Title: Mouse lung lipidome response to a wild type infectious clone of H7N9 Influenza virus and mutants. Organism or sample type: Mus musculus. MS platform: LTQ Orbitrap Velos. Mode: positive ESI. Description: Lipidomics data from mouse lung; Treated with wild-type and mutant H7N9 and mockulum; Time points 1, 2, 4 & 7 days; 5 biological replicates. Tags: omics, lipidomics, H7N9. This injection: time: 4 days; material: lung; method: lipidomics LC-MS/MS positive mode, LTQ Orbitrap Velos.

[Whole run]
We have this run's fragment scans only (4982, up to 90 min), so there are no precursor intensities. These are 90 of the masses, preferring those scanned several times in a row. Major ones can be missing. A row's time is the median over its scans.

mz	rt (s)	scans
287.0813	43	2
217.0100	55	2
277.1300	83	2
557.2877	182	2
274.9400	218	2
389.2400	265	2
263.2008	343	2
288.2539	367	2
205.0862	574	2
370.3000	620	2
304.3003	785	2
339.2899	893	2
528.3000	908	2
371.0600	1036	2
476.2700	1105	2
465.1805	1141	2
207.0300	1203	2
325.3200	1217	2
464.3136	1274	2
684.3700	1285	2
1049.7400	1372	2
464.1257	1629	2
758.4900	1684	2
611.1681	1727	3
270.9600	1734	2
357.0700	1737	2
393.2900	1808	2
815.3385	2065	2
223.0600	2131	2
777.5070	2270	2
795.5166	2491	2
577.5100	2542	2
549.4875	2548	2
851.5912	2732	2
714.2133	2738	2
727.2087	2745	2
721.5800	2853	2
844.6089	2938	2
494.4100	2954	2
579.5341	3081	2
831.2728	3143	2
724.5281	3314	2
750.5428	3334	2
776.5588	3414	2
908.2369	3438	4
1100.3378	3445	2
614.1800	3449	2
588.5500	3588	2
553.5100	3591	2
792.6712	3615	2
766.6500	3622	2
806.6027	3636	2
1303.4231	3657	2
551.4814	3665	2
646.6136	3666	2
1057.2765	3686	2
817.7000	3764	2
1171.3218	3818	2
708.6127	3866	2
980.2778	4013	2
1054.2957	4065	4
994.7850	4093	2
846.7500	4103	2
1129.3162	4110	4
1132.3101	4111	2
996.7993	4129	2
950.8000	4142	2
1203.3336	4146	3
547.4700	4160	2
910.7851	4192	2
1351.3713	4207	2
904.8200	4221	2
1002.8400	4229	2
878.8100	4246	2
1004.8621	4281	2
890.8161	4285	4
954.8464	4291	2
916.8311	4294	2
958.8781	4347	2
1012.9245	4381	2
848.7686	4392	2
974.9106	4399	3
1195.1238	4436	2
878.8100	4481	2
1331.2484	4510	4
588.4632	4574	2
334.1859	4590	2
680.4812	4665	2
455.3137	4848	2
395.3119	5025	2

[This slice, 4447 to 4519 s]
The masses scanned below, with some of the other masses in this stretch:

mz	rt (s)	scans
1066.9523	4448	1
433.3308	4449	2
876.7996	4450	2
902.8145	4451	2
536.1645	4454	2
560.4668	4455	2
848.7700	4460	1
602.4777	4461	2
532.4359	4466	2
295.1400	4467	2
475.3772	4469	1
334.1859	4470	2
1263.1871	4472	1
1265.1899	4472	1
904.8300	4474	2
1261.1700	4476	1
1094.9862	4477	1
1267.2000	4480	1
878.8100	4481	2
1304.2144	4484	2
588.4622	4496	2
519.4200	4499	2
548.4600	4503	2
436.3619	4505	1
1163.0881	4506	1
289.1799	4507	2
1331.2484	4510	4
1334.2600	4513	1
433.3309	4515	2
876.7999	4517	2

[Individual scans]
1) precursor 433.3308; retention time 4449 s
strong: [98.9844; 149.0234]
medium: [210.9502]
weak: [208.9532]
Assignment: Ion formula probably C27H45O4+. Much of the strong signal is not assigned to this ion.

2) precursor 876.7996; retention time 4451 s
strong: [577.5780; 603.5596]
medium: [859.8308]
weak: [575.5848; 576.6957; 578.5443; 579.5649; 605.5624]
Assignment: The ion is C55H106NO6+. Class: Glycerolipids. A better scan would help confirm this.

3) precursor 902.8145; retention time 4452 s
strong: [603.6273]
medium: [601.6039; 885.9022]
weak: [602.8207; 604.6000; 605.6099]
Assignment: Ion formula probably C57H108NO6+.

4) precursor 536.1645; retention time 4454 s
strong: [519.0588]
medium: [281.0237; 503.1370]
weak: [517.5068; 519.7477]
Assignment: Reads as siloxane background ion. A better scan would help confirm this.

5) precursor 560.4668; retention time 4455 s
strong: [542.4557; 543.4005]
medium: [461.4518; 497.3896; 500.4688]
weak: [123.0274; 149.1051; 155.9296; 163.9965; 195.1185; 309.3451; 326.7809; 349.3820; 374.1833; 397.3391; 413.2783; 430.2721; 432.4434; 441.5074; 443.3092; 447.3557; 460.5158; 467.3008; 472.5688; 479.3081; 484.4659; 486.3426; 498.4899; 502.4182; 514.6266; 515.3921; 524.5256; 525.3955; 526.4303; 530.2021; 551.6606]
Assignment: Ion formula probably C35H62NO4+.

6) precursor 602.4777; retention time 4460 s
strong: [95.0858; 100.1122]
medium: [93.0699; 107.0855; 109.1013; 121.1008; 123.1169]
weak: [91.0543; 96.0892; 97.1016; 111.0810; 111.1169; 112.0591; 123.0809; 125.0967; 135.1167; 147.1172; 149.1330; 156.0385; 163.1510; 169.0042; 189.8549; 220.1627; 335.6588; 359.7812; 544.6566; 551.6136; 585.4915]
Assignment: Ion formula probably C37H64NO5+. A better scan would help confirm this.
Fragment ions: m/z 91.0543 C7H7+; m/z 93.0699 C7H9+; m/z 95.0858 C7H11+; m/z 97.1016 C7H13+; m/z 100.1122 C6H14N+; m/z 107.0855 C8H11+; m/z 109.1013 C8H13+; m/z 111.0810 C7H11O+; m/z 111.1169 C8H15+; m/z 121.1008 C9H13+; m/z 123.0809 C8H11O+; m/z 123.1169 C9H15+; m/z 125.0967 C8H13O+; m/z 135.1167 C10H15+; m/z 147.1172 C11H15+; m/z 149.1330 C11H17+

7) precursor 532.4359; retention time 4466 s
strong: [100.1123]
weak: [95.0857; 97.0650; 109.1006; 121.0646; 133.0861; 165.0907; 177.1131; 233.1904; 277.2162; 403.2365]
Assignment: Candidate ion formulas, none certain: C33H58NO4+, score 0.82. Under C33H58NO4+: assigned product ions: 277.2162 C18H29O2+, 165.0907 C10H13O2+, 100.1123 C6H14N+.

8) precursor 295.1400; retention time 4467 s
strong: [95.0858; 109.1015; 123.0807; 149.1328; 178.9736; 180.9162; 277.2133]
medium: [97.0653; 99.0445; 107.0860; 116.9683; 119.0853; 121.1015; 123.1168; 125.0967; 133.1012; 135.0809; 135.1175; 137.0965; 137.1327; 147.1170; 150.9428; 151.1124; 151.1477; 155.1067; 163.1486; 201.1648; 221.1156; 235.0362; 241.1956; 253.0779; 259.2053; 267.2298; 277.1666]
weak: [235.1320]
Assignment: Small ions: 155.1067 C9H15O2+, 147.1170 C11H15+, 137.1327 C10H17+, 133.1012 C10H13+, 125.0967 C8H13O+, 123.1168 C9H15+, 123.0807 C8H11O+, 119.0853 C9H11+, 99.0445 C5H7O2+, 97.0653 C6H9O+, 95.0858 C7H11+.

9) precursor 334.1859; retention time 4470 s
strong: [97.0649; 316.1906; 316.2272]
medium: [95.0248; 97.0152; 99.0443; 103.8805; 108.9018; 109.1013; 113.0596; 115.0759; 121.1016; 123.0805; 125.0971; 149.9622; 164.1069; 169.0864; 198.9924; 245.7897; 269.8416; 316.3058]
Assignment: Small ions: 123.0805 C8H11O+, 121.1016 C9H13+, 115.0759 C6H11O2+, 109.1013 C8H13+, 99.0443 C5H7O2+, 97.0649 C6H9O+.

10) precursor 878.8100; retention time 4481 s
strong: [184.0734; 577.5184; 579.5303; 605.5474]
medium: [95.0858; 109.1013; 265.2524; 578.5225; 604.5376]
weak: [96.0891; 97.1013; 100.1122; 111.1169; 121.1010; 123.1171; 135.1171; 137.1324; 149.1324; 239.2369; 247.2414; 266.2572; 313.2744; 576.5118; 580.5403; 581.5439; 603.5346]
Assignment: Small ions: 149.1324 C11H17+, 137.1324 C10H17+, 135.1171 C10H15+, 123.1171 C9H15+, 121.1010 C9H13+, 111.1169 C8H15+, 109.1013 C8H13+, 97.1013 C7H13+, 95.0858 C7H11+.

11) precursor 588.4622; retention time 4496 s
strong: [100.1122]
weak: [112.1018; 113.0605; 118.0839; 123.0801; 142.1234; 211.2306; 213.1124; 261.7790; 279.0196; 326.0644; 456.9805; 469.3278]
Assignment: Ion formula probably C36H62NO5+. A better scan would help confirm this.
Fragment ions: m/z 100.1122 C6H14N+; m/z 113.0605 C6H9O2+; m/z 123.0801 C8H11O+; m/z 142.1234 C8H16NO+

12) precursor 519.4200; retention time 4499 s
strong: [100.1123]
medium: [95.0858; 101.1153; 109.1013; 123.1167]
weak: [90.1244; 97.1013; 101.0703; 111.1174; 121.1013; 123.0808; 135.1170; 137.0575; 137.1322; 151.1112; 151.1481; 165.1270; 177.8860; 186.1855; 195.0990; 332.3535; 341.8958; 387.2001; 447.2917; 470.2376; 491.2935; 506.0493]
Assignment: Small ions: 151.1481 C11H19+, 137.1322 C10H17+, 135.1170 C10H15+, 123.1167 C9H15+, 123.0808 C8H11O+, 121.1013 C9H13+, 111.1174 C8H15+, 109.1013 C8H13+, 100.1123 C6H14N+, 97.1013 C7H13+, 95.0858 C7H11+.

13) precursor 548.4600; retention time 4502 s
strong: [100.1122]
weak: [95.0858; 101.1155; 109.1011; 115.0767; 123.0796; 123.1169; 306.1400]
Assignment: Small ions: 123.1169 C9H15+, 109.1011 C8H13+, 100.1122 C6H14N+.

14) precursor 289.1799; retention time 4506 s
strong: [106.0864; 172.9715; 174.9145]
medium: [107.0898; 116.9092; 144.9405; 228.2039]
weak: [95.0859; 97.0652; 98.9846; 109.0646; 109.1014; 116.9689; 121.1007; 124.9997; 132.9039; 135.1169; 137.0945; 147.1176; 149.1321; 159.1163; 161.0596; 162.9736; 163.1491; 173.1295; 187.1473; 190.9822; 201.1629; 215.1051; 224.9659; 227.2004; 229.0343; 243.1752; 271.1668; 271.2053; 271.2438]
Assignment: Ion formula probably C18H25O3+. A better scan would help confirm this. Much of the strong signal is not assigned to this ion.

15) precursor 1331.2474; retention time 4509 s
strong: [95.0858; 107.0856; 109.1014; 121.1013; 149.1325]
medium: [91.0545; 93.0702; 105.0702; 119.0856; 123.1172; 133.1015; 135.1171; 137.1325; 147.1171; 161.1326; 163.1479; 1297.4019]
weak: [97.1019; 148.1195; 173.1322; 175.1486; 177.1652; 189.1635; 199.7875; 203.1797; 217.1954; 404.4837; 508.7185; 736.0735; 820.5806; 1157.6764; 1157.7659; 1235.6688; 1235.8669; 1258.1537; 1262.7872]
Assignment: Small ions: 173.1322 C13H17+, 163.1479 C12H19+, 161.1326 C12H17+, 149.1325 C11H17+, 147.1171 C11H15+, 137.1325 C10H17+, 135.1171 C10H15+, 133.1015 C10H13+, 123.1172 C9H15+, 121.1013 C9H13+, 119.0856 C9H11+, 109.1014 C8H13+, 107.0856 C8H11+, 105.0702 C8H9+, 97.1019 C7H13+, 95.0858 C7H11+, 93.0702 C7H9+, 91.0545 C7H7+. Possible markers: 91.0545 (benzyl or tropylium).

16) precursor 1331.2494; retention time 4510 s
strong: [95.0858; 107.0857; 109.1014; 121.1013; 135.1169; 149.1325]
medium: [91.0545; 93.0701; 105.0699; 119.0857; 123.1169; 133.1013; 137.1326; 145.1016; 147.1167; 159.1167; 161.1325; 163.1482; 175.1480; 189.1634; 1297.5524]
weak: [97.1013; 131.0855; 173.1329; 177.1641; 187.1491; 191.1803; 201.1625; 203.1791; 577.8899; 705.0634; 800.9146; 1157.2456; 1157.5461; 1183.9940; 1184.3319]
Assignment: Small ions: 173.1329 C13H17+, 163.1482 C12H19+, 161.1325 C12H17+, 159.1167 C12H15+, 149.1325 C11H17+, 147.1167 C11H15+, 145.1016 C11H13+, 137.1326 C10H17+, 135.1169 C10H15+, 133.1013 C10H13+, 131.0855 C10H11+, 123.1169 C9H15+, 121.1013 C9H13+, 119.0857 C9H11+, 109.1014 C8H13+, 107.0857 C8H11+, 105.0699 C8H9+, 97.1013 C7H13+, 95.0858 C7H11+, 93.0701 C7H9+, 91.0545 C7H7+. Possible markers: 91.0545 (benzyl or tropylium).

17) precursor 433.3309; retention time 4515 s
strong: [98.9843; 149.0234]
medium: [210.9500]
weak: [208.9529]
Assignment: Ion formula probably C27H45O4+. Much of the strong signal is not assigned to this ion.

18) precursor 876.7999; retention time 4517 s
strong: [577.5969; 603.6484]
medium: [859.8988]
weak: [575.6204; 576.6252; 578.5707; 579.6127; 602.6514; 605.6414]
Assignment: The ion is C55H106NO6+. A better scan would help confirm this.

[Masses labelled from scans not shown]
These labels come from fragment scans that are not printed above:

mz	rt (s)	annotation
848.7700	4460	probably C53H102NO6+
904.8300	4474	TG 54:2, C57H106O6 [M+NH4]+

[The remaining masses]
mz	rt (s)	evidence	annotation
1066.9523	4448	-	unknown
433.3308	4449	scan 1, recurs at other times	tentatively C27H45O4+ (the spectrum may be mixed) (perhaps background, or a peak's tail)
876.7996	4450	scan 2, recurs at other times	probably C55H106NO6+ (perhaps background, or a peak's tail)
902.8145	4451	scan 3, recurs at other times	tentatively C57H108NO6+ (perhaps background, or a peak's tail)
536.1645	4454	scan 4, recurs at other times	probably a siloxane background ion (perhaps background, or a peak's tail)
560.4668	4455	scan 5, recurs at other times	tentatively C35H62NO4+ (perhaps background, or a peak's tail)
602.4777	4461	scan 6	tentatively C37H64NO5+
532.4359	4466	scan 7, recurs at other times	unknown (perhaps background, or a peak's tail)
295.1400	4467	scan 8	unknown
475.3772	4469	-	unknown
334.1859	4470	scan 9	unknown
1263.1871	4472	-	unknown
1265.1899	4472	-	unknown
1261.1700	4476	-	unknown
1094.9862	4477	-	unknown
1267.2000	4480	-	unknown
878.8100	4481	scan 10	unknown
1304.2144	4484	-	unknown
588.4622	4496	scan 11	tentatively C36H62NO5+
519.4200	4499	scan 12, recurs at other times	unknown (perhaps background, or a peak's tail)
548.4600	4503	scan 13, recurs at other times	unknown (perhaps background, or a peak's tail)
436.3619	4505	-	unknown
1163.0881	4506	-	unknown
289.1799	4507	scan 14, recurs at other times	tentatively C18H25O3+ (the spectrum may be mixed) (perhaps background, or a peak's tail)
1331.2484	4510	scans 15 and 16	unknown
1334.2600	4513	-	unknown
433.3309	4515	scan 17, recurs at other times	tentatively C27H45O4+ (the spectrum may be mixed) (perhaps background, or a peak's tail)
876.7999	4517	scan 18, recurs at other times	probably C55H106NO6+ (perhaps background, or a peak's tail)